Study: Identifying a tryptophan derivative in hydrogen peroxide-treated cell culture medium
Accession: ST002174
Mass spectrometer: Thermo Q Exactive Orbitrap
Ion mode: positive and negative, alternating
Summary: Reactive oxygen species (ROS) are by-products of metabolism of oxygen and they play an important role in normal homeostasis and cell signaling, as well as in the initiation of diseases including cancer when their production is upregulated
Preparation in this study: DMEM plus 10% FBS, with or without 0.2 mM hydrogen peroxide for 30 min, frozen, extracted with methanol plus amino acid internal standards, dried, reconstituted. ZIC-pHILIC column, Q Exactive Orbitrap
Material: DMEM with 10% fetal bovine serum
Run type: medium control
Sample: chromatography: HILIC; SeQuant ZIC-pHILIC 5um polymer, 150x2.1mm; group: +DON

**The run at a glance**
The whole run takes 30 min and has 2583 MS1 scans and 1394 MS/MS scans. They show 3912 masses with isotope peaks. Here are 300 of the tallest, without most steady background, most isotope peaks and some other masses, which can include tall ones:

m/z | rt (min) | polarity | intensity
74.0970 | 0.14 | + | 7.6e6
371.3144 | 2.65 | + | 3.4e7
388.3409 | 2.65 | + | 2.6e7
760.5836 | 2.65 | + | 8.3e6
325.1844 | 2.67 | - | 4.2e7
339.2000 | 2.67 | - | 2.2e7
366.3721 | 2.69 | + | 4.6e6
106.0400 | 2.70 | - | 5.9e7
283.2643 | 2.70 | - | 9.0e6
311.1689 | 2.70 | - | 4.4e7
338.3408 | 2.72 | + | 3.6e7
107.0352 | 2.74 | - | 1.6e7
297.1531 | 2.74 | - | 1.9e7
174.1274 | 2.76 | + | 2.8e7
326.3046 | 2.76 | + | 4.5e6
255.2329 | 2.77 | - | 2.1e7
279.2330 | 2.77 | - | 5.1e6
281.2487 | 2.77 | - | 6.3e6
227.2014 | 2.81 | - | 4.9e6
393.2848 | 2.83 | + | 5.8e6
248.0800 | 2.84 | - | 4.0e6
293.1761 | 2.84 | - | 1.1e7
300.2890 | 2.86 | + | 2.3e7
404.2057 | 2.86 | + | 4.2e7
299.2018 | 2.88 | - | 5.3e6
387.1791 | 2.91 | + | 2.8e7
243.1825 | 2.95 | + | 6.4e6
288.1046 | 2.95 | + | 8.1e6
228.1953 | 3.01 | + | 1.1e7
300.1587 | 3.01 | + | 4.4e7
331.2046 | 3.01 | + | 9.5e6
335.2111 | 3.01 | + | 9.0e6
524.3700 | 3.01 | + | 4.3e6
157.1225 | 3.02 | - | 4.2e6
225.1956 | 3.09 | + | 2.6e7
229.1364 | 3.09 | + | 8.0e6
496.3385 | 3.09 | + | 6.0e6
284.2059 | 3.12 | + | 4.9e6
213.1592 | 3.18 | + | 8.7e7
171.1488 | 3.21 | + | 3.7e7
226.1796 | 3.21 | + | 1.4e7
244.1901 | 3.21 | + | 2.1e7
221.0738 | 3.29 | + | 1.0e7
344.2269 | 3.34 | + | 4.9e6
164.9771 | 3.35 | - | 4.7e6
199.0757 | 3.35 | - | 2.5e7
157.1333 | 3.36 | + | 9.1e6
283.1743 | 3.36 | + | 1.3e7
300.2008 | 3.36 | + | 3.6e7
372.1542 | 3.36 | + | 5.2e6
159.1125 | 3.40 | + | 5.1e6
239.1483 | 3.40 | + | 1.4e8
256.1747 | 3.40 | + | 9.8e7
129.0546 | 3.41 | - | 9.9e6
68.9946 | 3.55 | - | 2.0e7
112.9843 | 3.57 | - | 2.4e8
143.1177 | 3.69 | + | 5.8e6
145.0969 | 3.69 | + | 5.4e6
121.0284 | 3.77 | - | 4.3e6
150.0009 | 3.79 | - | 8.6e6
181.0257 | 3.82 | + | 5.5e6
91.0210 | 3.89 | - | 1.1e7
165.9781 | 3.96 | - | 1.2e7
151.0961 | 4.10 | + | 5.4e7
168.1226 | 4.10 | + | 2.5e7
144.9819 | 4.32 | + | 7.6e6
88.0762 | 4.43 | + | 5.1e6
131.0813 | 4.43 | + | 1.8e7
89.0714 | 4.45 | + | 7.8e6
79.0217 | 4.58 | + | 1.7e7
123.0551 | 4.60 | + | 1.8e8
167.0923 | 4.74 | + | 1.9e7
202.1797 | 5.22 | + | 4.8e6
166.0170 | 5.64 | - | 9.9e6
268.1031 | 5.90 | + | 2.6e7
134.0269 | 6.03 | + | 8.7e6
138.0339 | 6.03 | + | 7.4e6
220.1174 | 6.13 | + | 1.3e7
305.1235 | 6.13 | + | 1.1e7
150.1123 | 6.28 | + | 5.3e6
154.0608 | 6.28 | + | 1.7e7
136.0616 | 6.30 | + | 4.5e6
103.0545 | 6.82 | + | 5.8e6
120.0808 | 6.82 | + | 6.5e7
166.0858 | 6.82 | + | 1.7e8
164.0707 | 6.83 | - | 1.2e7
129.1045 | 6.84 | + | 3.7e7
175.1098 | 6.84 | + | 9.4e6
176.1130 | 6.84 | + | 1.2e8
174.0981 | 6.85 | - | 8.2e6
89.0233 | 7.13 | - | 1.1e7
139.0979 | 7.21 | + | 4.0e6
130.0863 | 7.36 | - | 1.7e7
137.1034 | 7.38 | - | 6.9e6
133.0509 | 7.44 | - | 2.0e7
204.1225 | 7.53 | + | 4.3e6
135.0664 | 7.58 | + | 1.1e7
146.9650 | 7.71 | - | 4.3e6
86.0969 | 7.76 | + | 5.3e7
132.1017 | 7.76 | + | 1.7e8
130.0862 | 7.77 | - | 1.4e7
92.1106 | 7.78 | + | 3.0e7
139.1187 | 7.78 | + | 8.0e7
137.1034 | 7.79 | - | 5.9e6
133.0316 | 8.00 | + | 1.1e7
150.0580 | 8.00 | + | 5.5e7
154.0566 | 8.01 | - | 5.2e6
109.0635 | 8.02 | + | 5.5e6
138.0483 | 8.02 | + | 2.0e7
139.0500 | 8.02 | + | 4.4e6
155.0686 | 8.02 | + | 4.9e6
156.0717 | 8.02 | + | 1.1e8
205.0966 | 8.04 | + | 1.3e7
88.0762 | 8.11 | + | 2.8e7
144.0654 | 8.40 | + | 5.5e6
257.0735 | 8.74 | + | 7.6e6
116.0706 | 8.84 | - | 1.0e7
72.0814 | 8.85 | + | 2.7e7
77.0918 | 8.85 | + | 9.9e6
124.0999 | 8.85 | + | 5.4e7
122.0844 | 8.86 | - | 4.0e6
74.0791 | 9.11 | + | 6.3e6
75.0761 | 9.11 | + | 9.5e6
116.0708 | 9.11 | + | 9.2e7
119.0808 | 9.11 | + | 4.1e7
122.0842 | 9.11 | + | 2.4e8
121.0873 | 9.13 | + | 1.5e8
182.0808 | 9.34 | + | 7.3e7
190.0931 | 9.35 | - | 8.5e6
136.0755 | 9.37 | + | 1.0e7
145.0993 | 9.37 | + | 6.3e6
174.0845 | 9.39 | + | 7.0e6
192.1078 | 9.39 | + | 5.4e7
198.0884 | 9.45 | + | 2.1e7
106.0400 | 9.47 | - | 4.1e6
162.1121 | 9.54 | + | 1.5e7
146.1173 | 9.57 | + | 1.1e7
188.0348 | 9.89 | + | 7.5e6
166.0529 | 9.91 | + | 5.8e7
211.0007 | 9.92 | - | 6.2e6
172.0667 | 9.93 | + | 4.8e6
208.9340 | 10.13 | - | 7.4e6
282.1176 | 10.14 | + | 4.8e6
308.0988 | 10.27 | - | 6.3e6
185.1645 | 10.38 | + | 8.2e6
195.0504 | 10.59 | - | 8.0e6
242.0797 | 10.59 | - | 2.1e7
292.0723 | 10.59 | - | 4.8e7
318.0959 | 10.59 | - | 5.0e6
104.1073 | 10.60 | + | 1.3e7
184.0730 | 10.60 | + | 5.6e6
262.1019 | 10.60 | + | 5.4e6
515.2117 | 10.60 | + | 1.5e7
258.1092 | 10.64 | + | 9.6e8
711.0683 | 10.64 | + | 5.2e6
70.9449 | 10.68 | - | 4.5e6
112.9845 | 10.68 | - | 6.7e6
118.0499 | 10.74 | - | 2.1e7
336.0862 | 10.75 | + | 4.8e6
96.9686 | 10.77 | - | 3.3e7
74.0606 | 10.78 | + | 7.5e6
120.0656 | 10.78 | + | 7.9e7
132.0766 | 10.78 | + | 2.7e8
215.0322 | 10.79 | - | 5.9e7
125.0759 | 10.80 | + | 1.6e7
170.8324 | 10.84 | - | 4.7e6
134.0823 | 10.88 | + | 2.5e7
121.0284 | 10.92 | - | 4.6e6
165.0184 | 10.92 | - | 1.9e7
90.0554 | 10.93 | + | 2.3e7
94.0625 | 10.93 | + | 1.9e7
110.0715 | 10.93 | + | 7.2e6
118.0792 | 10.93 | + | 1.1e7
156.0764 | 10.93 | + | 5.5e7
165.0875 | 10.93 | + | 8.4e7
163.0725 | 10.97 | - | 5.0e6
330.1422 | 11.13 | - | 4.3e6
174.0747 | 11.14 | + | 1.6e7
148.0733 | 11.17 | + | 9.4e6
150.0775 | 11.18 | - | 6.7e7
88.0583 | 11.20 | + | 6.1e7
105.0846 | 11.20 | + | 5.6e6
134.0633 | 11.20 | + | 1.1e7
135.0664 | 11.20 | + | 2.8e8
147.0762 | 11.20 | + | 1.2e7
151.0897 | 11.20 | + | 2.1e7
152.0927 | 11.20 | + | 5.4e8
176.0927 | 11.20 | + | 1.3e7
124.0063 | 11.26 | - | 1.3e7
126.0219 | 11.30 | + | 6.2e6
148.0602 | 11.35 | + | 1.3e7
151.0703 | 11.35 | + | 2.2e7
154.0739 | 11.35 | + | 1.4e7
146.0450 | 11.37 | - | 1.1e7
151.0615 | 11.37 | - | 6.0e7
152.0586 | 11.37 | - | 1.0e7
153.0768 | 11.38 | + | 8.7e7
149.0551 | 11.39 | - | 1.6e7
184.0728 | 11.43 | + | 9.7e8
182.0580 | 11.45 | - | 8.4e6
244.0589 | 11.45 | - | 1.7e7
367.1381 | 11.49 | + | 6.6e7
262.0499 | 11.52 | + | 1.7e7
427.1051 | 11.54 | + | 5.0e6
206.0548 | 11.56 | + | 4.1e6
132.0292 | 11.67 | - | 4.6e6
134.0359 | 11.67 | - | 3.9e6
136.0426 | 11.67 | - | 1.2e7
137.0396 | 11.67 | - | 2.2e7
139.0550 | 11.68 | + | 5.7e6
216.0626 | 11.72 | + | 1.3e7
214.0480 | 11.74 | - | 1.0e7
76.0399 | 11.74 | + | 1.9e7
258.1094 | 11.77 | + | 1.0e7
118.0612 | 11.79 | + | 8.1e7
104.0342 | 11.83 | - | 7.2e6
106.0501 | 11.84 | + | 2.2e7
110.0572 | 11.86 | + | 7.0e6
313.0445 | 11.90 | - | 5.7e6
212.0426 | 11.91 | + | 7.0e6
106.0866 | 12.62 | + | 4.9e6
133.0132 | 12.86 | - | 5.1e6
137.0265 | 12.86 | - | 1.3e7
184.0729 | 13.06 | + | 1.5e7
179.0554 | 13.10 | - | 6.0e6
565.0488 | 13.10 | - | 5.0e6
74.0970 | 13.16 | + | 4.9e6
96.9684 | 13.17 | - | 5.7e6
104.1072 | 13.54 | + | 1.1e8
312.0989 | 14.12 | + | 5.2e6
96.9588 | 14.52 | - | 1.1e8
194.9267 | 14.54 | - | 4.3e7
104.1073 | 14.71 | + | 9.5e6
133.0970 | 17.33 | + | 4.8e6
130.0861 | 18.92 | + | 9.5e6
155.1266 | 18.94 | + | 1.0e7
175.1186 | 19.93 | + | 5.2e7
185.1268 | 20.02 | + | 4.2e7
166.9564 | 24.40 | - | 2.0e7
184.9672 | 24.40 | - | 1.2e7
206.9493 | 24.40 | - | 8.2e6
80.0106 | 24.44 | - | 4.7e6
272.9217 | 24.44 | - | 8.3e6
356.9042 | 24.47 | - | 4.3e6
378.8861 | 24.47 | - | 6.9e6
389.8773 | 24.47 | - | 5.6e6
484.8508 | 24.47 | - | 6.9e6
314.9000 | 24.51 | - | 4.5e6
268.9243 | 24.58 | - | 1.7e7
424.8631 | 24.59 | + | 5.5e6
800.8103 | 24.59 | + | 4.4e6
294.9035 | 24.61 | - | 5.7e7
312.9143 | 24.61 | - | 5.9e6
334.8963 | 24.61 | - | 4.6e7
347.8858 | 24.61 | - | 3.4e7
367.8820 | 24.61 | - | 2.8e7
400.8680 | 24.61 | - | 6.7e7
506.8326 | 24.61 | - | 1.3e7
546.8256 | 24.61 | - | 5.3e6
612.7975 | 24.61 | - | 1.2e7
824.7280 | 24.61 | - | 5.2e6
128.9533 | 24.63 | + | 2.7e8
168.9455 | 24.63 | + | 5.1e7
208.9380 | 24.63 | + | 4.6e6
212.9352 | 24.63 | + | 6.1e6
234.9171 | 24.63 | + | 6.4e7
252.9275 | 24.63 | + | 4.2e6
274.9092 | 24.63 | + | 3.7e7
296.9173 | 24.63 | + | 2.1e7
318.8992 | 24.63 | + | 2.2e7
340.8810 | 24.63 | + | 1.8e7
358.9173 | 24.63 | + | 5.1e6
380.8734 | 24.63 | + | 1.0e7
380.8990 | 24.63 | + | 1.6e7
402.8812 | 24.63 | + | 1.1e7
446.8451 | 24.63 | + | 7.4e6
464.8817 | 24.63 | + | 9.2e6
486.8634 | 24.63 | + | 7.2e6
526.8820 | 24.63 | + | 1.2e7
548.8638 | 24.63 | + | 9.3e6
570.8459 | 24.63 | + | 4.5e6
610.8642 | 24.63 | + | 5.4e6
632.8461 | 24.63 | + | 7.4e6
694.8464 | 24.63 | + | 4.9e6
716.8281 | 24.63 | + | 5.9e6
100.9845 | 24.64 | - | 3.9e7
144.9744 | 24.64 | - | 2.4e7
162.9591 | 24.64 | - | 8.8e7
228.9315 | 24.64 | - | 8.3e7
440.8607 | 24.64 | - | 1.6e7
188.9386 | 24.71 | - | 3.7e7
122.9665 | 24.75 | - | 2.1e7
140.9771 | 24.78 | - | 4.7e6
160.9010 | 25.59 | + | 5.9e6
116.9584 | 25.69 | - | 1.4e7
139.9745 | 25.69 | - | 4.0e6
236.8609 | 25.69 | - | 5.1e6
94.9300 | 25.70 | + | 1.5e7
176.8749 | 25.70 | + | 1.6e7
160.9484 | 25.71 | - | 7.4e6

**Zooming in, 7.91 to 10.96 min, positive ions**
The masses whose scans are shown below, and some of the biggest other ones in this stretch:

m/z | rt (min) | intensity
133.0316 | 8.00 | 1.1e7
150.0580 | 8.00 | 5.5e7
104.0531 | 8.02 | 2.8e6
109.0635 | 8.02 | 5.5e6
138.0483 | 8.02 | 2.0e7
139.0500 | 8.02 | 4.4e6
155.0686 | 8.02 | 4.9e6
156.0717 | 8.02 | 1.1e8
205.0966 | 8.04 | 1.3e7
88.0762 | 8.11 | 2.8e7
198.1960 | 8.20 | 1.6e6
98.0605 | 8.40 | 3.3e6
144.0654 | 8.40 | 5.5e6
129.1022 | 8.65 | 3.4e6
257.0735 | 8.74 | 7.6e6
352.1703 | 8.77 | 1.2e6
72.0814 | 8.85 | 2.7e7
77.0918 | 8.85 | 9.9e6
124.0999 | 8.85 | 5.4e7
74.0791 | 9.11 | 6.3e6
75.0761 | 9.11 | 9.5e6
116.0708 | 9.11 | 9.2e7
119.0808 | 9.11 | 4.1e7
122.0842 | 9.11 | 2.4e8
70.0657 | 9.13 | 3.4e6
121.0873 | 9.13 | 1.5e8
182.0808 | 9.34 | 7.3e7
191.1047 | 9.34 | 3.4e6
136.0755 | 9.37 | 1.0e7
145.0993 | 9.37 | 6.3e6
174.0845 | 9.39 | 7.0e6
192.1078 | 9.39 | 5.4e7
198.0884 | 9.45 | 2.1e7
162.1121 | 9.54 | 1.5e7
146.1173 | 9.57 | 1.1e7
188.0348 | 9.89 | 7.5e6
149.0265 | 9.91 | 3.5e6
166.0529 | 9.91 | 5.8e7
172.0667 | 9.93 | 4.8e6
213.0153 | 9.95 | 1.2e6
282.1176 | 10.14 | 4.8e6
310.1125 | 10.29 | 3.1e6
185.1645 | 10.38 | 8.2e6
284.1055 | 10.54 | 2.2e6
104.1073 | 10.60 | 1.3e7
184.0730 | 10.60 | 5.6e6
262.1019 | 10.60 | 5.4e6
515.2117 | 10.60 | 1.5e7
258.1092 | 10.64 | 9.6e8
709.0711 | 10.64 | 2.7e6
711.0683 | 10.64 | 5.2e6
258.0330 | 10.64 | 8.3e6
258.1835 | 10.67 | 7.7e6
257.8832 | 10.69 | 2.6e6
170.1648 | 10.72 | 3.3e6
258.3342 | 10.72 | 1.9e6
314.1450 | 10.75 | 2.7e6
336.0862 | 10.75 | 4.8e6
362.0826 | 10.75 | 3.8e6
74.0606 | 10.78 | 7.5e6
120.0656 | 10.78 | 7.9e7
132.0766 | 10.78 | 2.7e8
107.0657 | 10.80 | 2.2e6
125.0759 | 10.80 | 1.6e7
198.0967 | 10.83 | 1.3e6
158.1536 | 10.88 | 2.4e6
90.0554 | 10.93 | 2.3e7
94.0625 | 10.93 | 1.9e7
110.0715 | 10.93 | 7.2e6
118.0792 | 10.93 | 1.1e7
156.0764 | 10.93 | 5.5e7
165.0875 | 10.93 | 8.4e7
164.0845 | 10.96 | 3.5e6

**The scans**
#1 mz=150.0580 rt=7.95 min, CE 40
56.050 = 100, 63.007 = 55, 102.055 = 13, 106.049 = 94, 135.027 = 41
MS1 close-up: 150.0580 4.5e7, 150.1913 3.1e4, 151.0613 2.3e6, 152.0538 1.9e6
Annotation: Fragment formulas: 102.055 C4H8NO2+, 56.050 C3H6N+. Methionine, CSCCC(N)C(=O)O; C5H11NO2S, [M+H]+. No standard was run. Much of the strong signal is not assigned to this ion.

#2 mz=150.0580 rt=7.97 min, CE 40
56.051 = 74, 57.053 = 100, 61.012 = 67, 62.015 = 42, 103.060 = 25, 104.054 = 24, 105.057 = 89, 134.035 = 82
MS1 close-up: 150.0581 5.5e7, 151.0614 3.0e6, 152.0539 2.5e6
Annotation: Ion formula C5H12NO2S+; adduct and structure open. This scan alone may not settle the call. Much of the strong signal is not assigned to this ion.

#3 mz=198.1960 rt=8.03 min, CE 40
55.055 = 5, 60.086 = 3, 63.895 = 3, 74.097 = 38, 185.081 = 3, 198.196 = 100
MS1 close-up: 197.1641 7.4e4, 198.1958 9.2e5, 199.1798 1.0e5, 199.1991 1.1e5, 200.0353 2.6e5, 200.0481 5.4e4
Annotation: Assigned product ions: 74.097 C4H12N+, 55.055 C4H7+. Ion formula C11H24N3+; adduct and structure open.
Possible structures for C11H23N3 [M+H]+ (probability): 22% 1-butan-2-yl-5,5-diethyl-4H-imidazol-2-amine, CCC(C)N1C(N)=NCC1(CC)CC | 9% 2-cyclohexyl-1-methyl-1-propan-2-ylguanidine, CC(C)N(C)C(N)=NC1CCCCC1 | 7% 1,5-dibutyl-4,5-dihydroimidazol-2-amine, CCCCC1CN=C(N)N1CCCC | 62% none of these

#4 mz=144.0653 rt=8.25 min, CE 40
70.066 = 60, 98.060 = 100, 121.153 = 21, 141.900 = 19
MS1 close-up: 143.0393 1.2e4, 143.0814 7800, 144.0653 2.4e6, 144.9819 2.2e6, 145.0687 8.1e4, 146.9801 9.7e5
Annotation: Ion formula C6H10NO3+; adduct and structure open. Class: Carboxylic acids and derivatives.

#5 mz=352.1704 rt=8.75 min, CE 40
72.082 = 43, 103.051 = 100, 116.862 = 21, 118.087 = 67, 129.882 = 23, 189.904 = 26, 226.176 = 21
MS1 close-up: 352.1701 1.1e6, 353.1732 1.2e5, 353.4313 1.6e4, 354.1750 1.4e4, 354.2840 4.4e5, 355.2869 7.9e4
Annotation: Candidate ion formulas, none certain: C13H26N3O8+ 0.31.

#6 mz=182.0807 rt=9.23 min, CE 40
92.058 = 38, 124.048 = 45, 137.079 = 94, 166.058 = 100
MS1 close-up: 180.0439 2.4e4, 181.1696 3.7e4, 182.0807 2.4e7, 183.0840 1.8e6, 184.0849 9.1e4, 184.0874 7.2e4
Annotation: Ion formula C9H12NO3+; adduct and structure open. This scan alone may not settle the call. Much of the strong signal is not assigned to this ion.

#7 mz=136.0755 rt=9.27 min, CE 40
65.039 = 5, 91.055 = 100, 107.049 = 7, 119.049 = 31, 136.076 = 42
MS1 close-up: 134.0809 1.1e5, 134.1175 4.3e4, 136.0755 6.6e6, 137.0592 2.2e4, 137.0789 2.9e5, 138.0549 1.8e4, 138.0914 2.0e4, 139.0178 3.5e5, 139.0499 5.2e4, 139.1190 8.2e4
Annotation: Ion formula C8H10NO+; adduct and structure open. Possibly formed in the source.

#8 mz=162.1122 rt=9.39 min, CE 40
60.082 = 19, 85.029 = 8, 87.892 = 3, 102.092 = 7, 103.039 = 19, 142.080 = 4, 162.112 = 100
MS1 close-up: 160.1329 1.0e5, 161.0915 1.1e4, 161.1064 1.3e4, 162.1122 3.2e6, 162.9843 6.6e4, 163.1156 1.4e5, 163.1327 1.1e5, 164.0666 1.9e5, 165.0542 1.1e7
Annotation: Ion formula C7H16NO3+; adduct and structure open.

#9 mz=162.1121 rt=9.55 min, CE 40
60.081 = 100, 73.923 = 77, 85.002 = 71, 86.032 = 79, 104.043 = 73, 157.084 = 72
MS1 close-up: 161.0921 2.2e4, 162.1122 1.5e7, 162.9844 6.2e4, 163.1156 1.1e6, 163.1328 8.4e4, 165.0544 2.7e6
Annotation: Ion formula C7H16NO3+; adduct and structure open. Much of the strong signal is not assigned to this ion.

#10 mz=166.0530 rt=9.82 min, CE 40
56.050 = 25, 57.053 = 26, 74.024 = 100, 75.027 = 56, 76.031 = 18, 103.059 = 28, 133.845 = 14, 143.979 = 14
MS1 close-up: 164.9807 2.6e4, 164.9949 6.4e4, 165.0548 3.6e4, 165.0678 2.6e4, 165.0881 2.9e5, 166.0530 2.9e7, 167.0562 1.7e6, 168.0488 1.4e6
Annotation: Peaks explained: 75.027 C3H7S+, 74.024 C2H4NO2+. Likely Methionine sulfoxide, C[S+]([O-])CCC(N)C(=O)O (C5H11NO3S, [M+H]+).
Possible structures for C5H11NO3S [M+H]+ (probability): 70% Methionine sulfoxide, C[S+]([O-])CCC(N)C(=O)O | 30% none of these

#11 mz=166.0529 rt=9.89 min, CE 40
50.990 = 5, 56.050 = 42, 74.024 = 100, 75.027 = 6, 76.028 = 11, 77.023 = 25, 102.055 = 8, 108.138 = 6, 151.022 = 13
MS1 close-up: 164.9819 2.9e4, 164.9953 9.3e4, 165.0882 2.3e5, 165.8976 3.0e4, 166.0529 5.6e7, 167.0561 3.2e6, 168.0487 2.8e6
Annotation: Likely Methionine sulfoxide, C[S+]([O-])CCC(N)C(=O)O (C5H11NO3S, [M+H]+).
Possible structures for C5H11NO3S [M+H]+ (probability): 79% Methionine sulfoxide, C[S+]([O-])CCC(N)C(=O)O | 21% none of these

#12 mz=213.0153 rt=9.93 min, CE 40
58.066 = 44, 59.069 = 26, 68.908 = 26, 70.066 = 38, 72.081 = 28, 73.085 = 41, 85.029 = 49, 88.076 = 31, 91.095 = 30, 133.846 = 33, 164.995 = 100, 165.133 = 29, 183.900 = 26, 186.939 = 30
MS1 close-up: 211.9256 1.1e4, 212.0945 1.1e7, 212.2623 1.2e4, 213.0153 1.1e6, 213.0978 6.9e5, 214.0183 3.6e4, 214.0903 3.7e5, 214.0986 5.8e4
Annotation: Unassigned.

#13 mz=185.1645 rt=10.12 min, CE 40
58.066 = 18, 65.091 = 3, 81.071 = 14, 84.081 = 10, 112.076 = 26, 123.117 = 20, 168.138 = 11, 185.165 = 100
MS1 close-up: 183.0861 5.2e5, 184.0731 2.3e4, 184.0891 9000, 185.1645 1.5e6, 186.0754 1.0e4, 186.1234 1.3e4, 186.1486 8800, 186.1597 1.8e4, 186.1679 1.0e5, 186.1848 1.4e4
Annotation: Fragment formulas: 123.117 C9H15+, 112.076 C6H10NO+, 58.066 C3H8N+. Ion formula C10H21N2O+; adduct and structure open.

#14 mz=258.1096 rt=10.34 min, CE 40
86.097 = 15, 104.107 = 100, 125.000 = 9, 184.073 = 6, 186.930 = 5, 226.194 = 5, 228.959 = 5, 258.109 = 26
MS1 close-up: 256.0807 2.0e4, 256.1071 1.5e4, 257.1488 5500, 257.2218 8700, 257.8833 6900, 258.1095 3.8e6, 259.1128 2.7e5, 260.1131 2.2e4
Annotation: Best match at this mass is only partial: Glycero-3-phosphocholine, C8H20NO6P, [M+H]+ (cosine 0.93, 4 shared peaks). Candidate ion formulas, none certain: C8H21NO6P+ 0.76.

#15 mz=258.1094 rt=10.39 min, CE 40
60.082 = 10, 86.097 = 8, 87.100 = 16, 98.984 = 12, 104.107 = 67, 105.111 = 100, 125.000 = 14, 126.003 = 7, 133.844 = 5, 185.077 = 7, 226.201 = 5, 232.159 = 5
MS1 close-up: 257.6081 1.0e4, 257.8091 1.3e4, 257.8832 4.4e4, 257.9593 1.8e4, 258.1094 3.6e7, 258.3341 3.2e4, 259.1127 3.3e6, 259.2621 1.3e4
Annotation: Ion formula C8H21NO6P+; adduct and structure open. Much of the strong signal is not assigned to this ion.

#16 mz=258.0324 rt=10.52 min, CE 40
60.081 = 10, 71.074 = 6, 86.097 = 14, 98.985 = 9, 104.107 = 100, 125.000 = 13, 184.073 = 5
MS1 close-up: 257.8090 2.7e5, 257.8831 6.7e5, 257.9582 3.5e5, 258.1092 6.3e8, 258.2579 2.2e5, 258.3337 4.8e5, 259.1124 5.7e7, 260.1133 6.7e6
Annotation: Not annotated. The spectrum may be mixed.

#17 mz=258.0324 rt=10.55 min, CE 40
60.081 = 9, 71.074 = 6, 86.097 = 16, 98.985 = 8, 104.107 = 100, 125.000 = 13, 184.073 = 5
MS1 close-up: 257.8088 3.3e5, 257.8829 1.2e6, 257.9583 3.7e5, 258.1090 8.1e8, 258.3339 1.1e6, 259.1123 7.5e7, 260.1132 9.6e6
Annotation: No annotation. The spectrum may be mixed.

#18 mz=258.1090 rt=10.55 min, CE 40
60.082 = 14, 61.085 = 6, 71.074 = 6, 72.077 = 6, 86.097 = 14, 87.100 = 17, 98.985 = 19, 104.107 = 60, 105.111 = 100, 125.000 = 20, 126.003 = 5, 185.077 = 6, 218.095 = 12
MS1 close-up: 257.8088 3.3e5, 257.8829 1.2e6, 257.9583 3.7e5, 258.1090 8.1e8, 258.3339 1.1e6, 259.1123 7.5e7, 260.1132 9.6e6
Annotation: Fragments: 125.000 C2H6O4P+, 104.107 C5H14NO+, 98.985 H4O4P+. Ion formula C8H21NO6P+; adduct and structure open. Much of the strong signal is not assigned to this ion.

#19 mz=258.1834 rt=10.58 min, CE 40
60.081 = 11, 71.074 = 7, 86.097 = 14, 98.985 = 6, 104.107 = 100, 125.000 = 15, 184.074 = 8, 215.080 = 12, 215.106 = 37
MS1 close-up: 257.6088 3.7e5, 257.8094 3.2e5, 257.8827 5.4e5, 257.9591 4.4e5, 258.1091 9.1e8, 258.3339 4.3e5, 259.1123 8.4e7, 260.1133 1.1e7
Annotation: No confident match or formula. The spectrum may be mixed.

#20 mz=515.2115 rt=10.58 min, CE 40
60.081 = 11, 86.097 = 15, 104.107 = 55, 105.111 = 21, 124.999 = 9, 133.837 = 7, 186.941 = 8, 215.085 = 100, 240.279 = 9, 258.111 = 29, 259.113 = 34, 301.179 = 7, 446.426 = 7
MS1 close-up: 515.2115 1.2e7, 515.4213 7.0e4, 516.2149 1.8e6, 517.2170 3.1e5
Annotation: [2M+H]+ of C8H20NO6P; best candidate, uncertain: Glycero-3-phosphocholine, C[N+](C)(C)CCOP(=O)([O-])OCC(O)CO. Class: Glycerophospholipids. This ion alone may not settle the call.

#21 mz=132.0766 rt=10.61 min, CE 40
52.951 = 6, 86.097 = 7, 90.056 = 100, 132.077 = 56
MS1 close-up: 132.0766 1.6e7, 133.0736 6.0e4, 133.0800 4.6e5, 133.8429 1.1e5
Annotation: Ion formula C4H10N3O2+; adduct and structure open.
Possible structures for C4H9N3O2 [M+H]+ (probability): 11% Creatine, CN(CC(=O)O)C(=N)N | 89% none of these

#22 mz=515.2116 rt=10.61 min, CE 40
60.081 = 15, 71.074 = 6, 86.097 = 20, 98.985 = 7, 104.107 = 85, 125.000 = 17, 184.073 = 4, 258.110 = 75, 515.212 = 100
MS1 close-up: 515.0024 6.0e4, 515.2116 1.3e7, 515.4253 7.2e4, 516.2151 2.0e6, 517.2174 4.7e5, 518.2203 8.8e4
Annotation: Ion formula C16H41N2O12P2+; adduct and structure open.

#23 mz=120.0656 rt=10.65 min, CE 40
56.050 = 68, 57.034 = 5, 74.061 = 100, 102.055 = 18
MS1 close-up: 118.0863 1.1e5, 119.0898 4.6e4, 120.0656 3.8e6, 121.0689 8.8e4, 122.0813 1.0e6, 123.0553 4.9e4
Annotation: C4H10NO3+; most likely C4H9NO3 as [M+H]+. No structure assigned.
Possible structures for C4H9NO3 [M+H]+ (probability): 16% threonine, CC(O)C(N)C(=O)O | 84% none of these

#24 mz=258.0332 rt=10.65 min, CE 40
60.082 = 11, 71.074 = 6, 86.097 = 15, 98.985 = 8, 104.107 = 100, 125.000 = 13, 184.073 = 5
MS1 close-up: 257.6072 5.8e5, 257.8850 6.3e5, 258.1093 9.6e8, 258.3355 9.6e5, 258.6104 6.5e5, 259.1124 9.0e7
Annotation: No confident match or formula. The spectrum may be mixed.

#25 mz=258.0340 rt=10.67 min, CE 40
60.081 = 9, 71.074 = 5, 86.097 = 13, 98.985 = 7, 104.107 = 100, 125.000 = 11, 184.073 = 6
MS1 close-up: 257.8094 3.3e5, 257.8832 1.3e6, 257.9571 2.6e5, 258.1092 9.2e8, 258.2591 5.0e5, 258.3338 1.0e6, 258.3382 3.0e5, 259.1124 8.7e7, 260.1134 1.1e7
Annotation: No confident match or formula. The spectrum may be mixed.

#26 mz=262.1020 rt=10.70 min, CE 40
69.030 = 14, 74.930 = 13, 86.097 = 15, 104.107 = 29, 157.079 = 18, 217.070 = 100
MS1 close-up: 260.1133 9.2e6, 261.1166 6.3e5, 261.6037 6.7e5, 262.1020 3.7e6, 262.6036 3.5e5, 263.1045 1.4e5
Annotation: Likely multiply charged ion. This ion alone may not settle the call.

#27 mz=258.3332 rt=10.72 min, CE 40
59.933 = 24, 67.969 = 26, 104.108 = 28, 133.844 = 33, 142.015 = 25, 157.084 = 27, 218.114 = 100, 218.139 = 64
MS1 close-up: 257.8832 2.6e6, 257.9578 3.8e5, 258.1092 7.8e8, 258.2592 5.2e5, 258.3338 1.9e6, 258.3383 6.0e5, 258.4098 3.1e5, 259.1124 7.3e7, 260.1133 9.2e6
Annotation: Not annotated. The spectrum may be mixed.

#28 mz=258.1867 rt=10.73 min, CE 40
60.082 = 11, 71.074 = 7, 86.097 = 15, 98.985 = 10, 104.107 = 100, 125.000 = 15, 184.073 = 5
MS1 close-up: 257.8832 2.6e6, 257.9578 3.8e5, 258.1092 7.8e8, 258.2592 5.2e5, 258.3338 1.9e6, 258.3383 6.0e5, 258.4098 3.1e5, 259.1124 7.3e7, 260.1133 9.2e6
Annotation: Not annotated. The spectrum may be mixed.

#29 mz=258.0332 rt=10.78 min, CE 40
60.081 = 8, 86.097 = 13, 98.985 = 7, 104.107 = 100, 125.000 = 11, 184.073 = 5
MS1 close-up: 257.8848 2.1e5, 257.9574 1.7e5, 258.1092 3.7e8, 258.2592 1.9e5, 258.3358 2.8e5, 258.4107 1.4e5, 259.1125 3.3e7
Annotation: No confident match or formula. The spectrum may be mixed.

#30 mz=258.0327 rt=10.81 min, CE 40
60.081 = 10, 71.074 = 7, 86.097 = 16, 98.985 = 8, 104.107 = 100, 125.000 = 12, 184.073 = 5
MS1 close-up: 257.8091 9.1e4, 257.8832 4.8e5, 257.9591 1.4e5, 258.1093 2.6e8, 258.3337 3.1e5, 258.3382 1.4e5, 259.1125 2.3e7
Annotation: No confident match or formula. The spectrum may be mixed.

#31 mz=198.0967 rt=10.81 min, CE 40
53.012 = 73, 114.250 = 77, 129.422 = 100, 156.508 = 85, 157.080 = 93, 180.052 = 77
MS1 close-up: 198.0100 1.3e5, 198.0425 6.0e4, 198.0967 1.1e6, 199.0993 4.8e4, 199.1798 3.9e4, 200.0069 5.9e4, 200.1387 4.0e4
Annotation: Best ion formula, uncertain: C6H16NO6+. Much of the strong signal is not assigned to this ion.

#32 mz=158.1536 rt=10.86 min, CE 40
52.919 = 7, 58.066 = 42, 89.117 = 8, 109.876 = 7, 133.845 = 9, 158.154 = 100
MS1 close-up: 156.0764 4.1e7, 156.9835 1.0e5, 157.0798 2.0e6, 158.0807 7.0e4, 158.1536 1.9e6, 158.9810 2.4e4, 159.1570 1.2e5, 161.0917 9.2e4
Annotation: Ion formula C9H20NO+; adduct and structure open.
Possible structures for C9H19NO [M+H]+ (probability): 23% 2,2,6,6-Tetramethyl-4-piperidinol, CC1(C)CC(O)CC(C)(C)N1 | 4% 1-(2,5-dimethylpyrrolidin-1-yl)propan-2-ol, CC(O)CN1C(C)CCC1C | 73% none of these

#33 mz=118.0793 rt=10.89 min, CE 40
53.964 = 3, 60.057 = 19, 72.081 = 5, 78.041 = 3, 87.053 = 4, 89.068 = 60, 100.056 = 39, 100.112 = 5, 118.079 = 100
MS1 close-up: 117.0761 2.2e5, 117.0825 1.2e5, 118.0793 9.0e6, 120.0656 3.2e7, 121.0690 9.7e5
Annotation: No confident match or formula.

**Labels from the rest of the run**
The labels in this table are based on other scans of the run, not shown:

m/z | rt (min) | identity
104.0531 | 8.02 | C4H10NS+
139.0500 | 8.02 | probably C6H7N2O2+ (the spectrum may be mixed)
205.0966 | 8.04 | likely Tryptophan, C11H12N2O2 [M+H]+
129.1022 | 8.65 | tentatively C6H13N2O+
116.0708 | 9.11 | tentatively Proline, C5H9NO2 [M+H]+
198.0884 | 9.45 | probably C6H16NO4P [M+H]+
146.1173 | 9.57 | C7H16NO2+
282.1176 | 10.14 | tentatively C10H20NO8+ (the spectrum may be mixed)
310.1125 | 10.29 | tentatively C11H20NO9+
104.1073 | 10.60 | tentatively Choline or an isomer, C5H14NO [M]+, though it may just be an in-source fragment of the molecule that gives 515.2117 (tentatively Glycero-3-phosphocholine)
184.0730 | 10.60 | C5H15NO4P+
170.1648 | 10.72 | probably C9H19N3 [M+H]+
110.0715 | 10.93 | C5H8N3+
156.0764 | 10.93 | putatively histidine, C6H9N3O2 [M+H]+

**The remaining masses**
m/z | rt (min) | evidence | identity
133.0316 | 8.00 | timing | probably [M+H-NH3]+ of the molecule that gives 150.0580 (likely Methionine)
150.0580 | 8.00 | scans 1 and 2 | likely Methionine, C5H11NO2S [M+H]+ (the spectrum may be mixed)
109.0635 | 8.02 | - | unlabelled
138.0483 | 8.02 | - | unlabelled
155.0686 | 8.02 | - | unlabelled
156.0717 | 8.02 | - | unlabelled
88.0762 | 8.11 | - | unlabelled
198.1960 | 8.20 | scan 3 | C11H24N3+
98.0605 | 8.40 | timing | probably an in-source fragment of the molecule that gives 144.0654 (C6H10NO3+)
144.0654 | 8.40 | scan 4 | C6H10NO3+
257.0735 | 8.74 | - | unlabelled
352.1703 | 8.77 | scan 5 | unlabelled
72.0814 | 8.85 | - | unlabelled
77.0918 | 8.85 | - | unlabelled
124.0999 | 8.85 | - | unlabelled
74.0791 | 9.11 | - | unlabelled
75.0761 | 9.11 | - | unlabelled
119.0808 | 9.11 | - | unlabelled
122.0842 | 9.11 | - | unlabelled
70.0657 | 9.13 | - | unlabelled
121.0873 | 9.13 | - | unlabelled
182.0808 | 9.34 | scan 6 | probably C9H12NO3+ (the spectrum may be mixed)
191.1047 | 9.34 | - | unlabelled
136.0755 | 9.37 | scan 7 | C8H10NO+
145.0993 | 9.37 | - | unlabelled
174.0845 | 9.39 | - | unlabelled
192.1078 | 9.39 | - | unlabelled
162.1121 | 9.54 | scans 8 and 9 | C7H16NO3+
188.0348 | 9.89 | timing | probably [M+Na]+ of the molecule that gives 166.0529 (likely Methionine sulfoxide)
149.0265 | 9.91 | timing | probably [M+H-NH3]+ of the molecule that gives 166.0529 (likely Methionine sulfoxide)
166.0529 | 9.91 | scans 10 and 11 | likely Methionine sulfoxide, C5H11NO3S [M+H]+
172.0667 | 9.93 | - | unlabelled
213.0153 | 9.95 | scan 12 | unlabelled
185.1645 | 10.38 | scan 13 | C10H21N2O+
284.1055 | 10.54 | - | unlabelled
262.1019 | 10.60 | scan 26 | probably a multiply charged ion
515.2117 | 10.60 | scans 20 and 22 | tentatively Glycero-3-phosphocholine, C8H20NO6P [2M+H]+
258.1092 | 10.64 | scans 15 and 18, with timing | probably [M+H]+ of the molecule that gives 515.2117 (tentatively Glycero-3-phosphocholine)
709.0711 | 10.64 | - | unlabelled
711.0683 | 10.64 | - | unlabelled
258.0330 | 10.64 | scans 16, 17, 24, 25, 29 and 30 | unlabelled
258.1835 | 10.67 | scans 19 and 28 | unlabelled
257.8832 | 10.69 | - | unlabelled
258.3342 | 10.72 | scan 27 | unlabelled
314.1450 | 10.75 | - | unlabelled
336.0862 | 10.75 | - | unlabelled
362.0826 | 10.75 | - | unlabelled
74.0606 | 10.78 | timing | probably an in-source fragment of the molecule that gives 120.0656 (C4H9NO3)
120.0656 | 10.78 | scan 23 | probably C4H9NO3 [M+H]+
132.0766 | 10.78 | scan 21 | C4H10N3O2+
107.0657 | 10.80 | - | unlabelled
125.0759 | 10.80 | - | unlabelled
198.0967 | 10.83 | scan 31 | tentatively C6H16NO6+ (the spectrum may be mixed)
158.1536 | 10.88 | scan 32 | C9H20NO+
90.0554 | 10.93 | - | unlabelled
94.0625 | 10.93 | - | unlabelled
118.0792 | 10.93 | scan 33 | unlabelled
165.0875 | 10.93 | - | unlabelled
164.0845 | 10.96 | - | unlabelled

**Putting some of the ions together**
- At 8.00 min, 2 masses probably come from one molecule, likely Methionine (C5H11NO2S): 150.0580 [M+H]+ and 133.0316 [M+H-NH3]+.
- At 9.91 min, 3 masses probably come from one molecule, likely Methionine sulfoxide (C5H11NO3S): 166.0529 [M+H]+, 188.0348 [M+Na]+ and 149.0265 [M+H-NH3]+.
- At 10.60 min, 2 masses probably come from one molecule, tentatively Glycero-3-phosphocholine (C8H20NO6P): 515.2117 [2M+H]+ and 258.1092 [M+H]+.
- At 10.78 min, 2 masses probably come from one molecule, C4H9NO3: 120.0656 [M+H]+ and 74.0606 fragment.